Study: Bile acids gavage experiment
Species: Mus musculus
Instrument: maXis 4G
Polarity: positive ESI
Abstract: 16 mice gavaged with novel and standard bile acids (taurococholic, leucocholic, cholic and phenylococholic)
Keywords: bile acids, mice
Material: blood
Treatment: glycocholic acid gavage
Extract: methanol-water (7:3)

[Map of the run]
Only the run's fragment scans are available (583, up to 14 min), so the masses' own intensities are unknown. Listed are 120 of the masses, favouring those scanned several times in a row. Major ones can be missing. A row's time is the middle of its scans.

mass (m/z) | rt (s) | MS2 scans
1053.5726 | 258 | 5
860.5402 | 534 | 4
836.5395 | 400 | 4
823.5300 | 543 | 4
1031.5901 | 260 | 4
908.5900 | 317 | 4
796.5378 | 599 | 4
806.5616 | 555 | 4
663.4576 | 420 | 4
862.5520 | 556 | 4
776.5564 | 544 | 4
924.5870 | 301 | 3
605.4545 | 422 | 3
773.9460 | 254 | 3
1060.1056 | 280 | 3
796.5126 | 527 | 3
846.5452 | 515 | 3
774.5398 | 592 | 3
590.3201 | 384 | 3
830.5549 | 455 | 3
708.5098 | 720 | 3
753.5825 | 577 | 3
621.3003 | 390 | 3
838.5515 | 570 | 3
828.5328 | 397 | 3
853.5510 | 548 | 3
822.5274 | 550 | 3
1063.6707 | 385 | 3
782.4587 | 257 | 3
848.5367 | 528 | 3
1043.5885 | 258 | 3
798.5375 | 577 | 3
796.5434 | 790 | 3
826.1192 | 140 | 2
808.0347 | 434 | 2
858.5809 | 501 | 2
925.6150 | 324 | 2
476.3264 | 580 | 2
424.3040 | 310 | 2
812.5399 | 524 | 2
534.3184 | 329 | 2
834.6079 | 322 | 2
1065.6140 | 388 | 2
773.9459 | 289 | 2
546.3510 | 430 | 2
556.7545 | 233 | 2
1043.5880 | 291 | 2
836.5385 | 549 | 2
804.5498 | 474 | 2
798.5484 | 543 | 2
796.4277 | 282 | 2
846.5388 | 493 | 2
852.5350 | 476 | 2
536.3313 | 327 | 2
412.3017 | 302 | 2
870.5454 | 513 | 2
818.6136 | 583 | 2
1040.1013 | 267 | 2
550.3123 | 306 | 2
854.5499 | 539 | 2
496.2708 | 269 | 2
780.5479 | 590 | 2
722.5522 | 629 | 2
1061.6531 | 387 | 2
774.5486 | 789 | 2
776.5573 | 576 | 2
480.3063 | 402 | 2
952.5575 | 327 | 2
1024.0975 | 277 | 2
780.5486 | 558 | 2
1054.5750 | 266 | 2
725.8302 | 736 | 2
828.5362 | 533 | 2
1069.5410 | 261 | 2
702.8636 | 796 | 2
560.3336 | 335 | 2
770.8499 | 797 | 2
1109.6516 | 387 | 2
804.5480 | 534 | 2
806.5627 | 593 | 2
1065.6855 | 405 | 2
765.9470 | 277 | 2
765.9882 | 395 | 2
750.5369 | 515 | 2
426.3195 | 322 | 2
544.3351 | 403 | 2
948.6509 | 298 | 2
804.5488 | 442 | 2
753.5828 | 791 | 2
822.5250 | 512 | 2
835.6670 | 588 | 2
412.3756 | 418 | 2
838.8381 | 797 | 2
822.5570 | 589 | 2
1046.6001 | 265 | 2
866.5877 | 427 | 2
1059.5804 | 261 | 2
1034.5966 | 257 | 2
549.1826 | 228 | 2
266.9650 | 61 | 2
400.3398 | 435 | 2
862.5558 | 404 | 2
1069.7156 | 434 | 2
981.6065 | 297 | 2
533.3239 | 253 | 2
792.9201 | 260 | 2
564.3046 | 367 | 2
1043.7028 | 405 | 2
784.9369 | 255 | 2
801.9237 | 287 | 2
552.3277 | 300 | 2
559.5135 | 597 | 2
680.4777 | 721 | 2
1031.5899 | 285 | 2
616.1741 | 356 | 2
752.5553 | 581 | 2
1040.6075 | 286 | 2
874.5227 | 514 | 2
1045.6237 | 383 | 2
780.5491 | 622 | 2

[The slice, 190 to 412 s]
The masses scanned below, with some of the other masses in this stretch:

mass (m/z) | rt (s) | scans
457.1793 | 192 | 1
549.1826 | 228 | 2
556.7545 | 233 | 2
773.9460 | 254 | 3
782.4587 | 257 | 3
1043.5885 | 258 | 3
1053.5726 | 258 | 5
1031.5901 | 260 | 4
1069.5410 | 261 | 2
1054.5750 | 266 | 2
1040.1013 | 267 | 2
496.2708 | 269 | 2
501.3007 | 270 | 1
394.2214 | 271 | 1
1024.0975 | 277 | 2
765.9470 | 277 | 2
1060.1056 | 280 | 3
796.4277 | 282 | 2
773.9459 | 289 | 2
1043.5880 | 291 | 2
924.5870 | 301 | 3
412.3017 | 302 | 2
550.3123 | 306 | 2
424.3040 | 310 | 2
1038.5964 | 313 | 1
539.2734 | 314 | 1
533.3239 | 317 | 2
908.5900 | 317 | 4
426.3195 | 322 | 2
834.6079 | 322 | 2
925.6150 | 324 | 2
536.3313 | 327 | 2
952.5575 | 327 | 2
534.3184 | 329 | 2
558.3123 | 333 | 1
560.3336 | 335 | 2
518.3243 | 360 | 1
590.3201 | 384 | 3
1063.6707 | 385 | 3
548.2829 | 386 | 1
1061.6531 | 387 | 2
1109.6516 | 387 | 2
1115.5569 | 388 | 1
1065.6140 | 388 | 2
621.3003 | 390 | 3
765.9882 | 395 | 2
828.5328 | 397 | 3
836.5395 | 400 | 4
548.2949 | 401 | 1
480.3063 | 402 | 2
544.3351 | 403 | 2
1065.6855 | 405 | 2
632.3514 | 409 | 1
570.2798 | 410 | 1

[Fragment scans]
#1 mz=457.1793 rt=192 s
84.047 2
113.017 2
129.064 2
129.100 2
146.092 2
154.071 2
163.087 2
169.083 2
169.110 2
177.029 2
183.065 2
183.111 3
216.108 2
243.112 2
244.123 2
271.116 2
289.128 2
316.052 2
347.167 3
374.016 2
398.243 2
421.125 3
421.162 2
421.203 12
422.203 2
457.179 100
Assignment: Precursor loses HCl to 421.203, 2 H2O to 421.162. No confident formula. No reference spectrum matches.

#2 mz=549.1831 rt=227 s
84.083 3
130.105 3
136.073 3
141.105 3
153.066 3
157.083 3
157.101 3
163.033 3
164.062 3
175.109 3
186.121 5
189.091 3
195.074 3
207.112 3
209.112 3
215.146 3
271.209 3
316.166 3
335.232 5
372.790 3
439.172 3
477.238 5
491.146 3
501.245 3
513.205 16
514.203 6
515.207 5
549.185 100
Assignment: Precursor loses HCl to 513.205. By mass alone: 157.101 C12H13+. No confident formula. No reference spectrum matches.

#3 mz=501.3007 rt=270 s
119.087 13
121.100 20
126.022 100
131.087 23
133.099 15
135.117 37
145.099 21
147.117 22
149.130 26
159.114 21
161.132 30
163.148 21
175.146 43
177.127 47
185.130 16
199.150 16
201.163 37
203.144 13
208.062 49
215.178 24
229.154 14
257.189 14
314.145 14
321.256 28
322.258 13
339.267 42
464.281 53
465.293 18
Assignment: Tentative composition C22H41N6O7+. This spectrum alone may not be enough to confirm it.
Peaks: 121.100 C9H13+; 135.117 C10H15+; 147.117 C11H15+; 159.114 C7H15N2O2+; 161.132 C12H17+; 163.148 C12H19+; 177.127 C12H17O+; 185.130 C9H17N2O2+; 201.163 C15H21+; 203.144 C14H19O+; 208.062 C11H6N5+; 215.178 C16H23+; 229.154 C11H21N2O3+; 257.189 C18H25O+; 314.145 C12H20N5O5+; 321.256 C19H33N2O2+

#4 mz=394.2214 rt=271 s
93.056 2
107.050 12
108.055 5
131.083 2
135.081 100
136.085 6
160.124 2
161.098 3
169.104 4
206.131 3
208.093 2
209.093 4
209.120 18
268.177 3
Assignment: [M+NH4]+ of C21H28O6, probably Bisphenol A bis(2,3-dihydroxypropyl) ether, CC(C)(c1ccc(OCC(O)CO)cc1)c1ccc(OCC(O)CO)cc1. Likely class: Benzene and substituted derivatives.
Structure candidates for C21H28O6 [M+NH4]+, most likely first: Bisphenol A bis(2,3-dihydroxypropyl) ether, CC(C)(c1ccc(OCC(O)CO)cc1)c1ccc(OCC(O)CO)cc1 (87%); not listed (13%)
Peaks: 107.050 C7H7O+; 135.081 C9H11O+

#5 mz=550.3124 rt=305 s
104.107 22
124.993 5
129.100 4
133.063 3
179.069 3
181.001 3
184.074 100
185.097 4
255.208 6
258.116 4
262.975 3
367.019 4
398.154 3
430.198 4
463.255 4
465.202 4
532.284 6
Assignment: Ion C26H49NO9P+, likely [M+H]+ of C26H48NO9P; structure open. Likely class: Glycerophospholipids.
Peaks: 104.107 C5H14NO+

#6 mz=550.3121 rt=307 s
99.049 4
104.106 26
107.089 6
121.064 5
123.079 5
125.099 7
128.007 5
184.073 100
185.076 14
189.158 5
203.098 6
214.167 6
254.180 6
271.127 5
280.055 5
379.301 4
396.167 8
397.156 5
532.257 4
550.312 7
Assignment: Composition C26H49NO9P+; not identified further. Likely class: Glycerophospholipids.
Peaks: 104.106 C5H14NO+; 121.064 C8H9O+; 123.079 C8H11O+; 280.055 C9H15NO7P+; 550.312 C26H49NO9P+ precursor

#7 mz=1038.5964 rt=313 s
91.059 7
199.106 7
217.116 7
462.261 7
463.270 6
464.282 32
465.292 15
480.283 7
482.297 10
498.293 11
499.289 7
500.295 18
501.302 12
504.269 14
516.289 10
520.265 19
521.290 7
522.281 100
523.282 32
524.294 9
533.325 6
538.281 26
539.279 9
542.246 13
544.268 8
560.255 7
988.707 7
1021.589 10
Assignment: Tentative composition C52H93N3NaO12S2+. Another ion of the same compound would help confirm this. Some main peaks are unassigned, so the spectrum may be mixed.

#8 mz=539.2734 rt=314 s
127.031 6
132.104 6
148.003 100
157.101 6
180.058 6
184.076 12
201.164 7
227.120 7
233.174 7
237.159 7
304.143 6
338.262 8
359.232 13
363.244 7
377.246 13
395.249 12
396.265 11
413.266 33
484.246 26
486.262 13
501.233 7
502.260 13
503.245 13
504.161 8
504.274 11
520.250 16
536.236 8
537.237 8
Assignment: By mass alone: 157.101 C12H13+. No confident formula. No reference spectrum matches. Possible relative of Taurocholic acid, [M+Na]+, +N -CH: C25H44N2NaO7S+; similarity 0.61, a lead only.

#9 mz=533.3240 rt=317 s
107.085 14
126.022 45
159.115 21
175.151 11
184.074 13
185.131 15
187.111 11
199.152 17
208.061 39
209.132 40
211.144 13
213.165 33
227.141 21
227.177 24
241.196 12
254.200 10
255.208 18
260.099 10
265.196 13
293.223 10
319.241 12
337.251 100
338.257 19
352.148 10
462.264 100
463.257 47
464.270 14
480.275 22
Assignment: [M+NH4]+ of C26H45NO7S. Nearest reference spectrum Taurocholic acid, C12C(O)CC3CC(O)CCC3(C)C1CC(O)C1(C)C(C(C)CCC(=O)NCCS(=O)(=O)O)CCC21; the fit is partial, so an isomer is as likely.
Peaks: 126.022 C2H8NO3S+; 159.115 C12H15+; 185.131 C14H17+; 199.152 C12H23S+; 208.061 C10H10NO4+; 211.144 C11H19N2O2+; 227.177 C17H23+

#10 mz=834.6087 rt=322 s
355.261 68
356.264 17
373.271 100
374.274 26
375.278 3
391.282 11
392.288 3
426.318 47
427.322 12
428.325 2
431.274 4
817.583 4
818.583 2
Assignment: Composition C48H84NO10+; not identified further. Likely class: Steroids and steroid derivatives.
Peaks: 355.261 C24H35O2+; 373.271 C24H37O3+; 391.282 C24H39O4+; 431.274 C33H35+; 817.583 C48H81O10+

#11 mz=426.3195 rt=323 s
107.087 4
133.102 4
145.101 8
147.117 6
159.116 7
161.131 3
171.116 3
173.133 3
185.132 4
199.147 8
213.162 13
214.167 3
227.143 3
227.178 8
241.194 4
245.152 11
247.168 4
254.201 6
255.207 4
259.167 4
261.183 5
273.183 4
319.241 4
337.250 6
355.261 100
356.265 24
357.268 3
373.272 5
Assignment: cholic acid, C24H40O5, [M+NH4]+, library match (level 2). SMILES CC(CCC(=O)O)C1CCC2C3C(O)CC4CC(O)CCC4(C)C3CC(O)C12C.
Peaks: 107.087 C8H11+; 133.102 C10H13+; 145.101 C11H13+; 147.117 C11H15+; 159.116 C12H15+; 161.131 C12H17+; 171.116 C13H15+; 173.133 C13H17+; 185.132 C14H17+; 199.147 C15H19+; 213.162 C16H21+; 227.143 C16H19O+; 227.178 C17H23+; 337.250 C24H33O+; 355.261 C24H35O2+

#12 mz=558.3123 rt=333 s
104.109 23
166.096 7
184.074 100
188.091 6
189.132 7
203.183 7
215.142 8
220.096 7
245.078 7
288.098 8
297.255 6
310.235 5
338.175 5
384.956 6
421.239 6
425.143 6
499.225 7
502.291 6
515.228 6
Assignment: Tentative composition C26H50NNaO8P+. Another ion of the same compound would help confirm this.
Peaks: 188.091 C8H14NO4+; 338.175 C14H29NO6P+

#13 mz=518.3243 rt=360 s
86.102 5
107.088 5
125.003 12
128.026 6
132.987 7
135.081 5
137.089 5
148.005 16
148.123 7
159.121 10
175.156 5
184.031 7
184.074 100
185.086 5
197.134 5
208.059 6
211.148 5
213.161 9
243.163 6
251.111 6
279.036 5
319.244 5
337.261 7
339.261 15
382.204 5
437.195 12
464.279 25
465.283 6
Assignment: Tentative composition C26H49NO7P+.
Peaks: 135.081 C9H11O+; 208.059 C10H10NO4+; 211.148 C16H19+; 319.244 C24H31+; 464.279 C22H43NO7P+

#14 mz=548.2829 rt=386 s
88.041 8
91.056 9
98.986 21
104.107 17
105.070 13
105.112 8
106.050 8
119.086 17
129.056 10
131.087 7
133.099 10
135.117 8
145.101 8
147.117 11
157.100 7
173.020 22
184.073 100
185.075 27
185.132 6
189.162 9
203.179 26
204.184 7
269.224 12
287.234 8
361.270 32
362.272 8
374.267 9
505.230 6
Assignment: By mass alone: 147.117 C11H15+, 135.117 C10H15+, 131.087 C10H11+, 119.086 C9H11+, 106.050 C3H8NO3+, 105.070 C8H9+, 104.107 C5H14NO+. No confident formula. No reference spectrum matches.

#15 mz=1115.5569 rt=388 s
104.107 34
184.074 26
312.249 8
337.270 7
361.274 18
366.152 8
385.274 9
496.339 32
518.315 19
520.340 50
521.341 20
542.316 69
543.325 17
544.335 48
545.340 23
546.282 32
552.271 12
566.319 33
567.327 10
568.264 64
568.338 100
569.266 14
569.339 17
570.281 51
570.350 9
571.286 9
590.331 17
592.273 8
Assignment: By mass alone: 104.107 C5H14NO+. No confident formula. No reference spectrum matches.

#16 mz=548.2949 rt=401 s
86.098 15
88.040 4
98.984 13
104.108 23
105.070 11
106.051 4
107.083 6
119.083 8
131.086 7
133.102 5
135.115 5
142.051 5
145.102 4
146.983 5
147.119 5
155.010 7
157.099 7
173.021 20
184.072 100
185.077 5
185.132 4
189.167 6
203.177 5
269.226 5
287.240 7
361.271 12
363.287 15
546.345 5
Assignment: Tentative composition C24H48NNaO9P+. Another ion of the same compound would help confirm this.
Peaks: 88.040 C3H6NO2+; 104.108 C5H14NO+; 105.070 C8H9+; 131.086 C10H11+; 133.102 C10H13+; 142.051 C6H8NO3+; 145.102 C11H13+; 185.132 C14H17+

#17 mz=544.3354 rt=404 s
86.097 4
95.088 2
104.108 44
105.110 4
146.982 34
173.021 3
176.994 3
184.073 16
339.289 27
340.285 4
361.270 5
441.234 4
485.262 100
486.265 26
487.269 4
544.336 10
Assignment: Ion C26H52NNaO7P+, likely [M+Na]+ of C26H52NO7P; structure open. Likely class: Glycerophospholipids.
Peaks: 104.108 C5H14NO+; 146.982 C2H5NaO4P+; 340.285 C20H38NO3+; 361.270 C21H38NaO3+; 485.262 C23H43NaO7P+; 544.336 C26H52NNaO7P+ precursor

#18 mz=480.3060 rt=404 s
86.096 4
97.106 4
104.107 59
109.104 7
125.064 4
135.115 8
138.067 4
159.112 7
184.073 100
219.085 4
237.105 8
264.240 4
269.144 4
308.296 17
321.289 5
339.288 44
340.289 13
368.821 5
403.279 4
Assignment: Composition C23H47NO7P+; not identified further. Likely class: Glycerophospholipids.
Peaks: 86.096 C5H12N+; 104.107 C5H14NO+; 308.296 C20H38NO+; 339.288 C21H39O3+

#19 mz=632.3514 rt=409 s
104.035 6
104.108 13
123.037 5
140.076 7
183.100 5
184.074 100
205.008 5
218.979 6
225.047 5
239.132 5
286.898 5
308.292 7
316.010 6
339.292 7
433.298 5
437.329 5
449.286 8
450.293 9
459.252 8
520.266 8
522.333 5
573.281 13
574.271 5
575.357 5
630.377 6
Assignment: Tentative composition C29H56NNaO10P+.
Peaks: 104.035 C3H6NO3+; 522.333 C27H50NNaO5P+; 573.281 C26H47NaO10P+; 574.271 C25H46NNaO10P+

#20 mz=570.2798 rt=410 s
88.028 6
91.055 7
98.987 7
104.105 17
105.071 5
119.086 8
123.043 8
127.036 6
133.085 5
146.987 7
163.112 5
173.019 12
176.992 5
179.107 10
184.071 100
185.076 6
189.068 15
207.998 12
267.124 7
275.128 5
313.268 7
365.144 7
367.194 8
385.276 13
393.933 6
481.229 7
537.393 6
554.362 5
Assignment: Tentative composition C28H45NO9P+. Likely class: Glycerophospholipids.
Peaks: 91.055 C7H7+; 105.071 C8H9+; 119.086 C9H11+; 123.043 C7H7O2+; 133.085 C6H13O3+; 163.112 C11H15O+; 173.019 C3H10O6P+; 179.107 C11H15O2+; 189.068 C8H14O3P+; 267.124 C14H19O5+; 275.128 C16H19O4+; 385.276 C25H37O3+

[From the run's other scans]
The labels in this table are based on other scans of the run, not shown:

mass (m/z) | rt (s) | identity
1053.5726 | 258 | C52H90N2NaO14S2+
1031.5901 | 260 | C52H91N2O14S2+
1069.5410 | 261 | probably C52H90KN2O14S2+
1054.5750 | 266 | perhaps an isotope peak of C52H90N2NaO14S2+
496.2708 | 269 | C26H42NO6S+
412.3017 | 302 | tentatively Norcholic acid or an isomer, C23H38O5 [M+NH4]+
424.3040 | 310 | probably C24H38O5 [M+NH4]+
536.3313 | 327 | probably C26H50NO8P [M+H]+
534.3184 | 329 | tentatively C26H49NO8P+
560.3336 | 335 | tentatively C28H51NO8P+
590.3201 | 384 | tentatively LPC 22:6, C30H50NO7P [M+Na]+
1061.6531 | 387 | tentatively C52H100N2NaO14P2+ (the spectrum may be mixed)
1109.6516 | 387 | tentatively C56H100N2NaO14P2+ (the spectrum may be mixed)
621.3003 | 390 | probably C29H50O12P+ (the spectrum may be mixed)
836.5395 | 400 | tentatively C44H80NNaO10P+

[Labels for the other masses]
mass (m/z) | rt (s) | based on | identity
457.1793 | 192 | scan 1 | unassigned
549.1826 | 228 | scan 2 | unassigned
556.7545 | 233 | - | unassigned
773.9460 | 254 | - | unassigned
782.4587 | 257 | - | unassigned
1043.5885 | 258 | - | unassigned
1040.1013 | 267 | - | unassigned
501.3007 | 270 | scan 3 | tentatively C22H41N6O7+
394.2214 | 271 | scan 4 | likely Bisphenol A bis(2,3-dihydroxypropyl) ether, C21H28O6 [M+NH4]+, usually a lab contaminant
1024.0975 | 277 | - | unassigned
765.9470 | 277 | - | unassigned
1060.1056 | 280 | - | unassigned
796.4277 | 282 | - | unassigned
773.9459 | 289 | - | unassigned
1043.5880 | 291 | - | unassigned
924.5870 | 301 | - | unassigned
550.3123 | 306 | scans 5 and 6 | probably C26H48NO9P [M+H]+
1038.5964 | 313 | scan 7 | tentatively C52H93N3NaO12S2+ (the spectrum may be mixed)
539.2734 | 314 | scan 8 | unassigned
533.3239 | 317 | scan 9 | tentatively Taurocholic acid or an isomer, C26H45NO7S [M+NH4]+
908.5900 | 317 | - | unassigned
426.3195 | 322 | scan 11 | putatively cholic acid, C24H40O5 [M+NH4]+
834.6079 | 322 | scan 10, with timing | probably [2M+NH4]+ of the molecule that gives 426.3195 (putatively cholic acid)
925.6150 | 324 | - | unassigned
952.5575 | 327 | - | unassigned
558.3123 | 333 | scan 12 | tentatively C26H50NNaO8P+
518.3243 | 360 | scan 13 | tentatively C26H49NO7P+
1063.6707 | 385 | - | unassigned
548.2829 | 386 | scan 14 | unassigned
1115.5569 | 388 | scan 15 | unassigned
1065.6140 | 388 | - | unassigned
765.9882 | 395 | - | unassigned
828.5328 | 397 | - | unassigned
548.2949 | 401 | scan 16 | tentatively C24H48NNaO9P+
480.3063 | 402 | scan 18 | C23H47NO7P+
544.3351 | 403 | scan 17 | probably C26H52NO7P [M+Na]+
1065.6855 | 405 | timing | probably [2M+Na]+ of the molecule that gives 544.3351 (C26H52NO7P)
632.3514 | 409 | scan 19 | tentatively C29H56NNaO10P+
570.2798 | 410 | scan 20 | tentatively C28H45NO9P+

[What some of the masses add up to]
- At 322 s, 2 masses probably come from one molecule, putatively cholic acid (C24H40O5): 426.3195 [M+NH4]+ and 834.6079 [2M+NH4]+.
- At 403 s, 2 masses probably come from one molecule, C26H52NO7P: 544.3351 [M+Na]+ and 1065.6855 [2M+Na]+.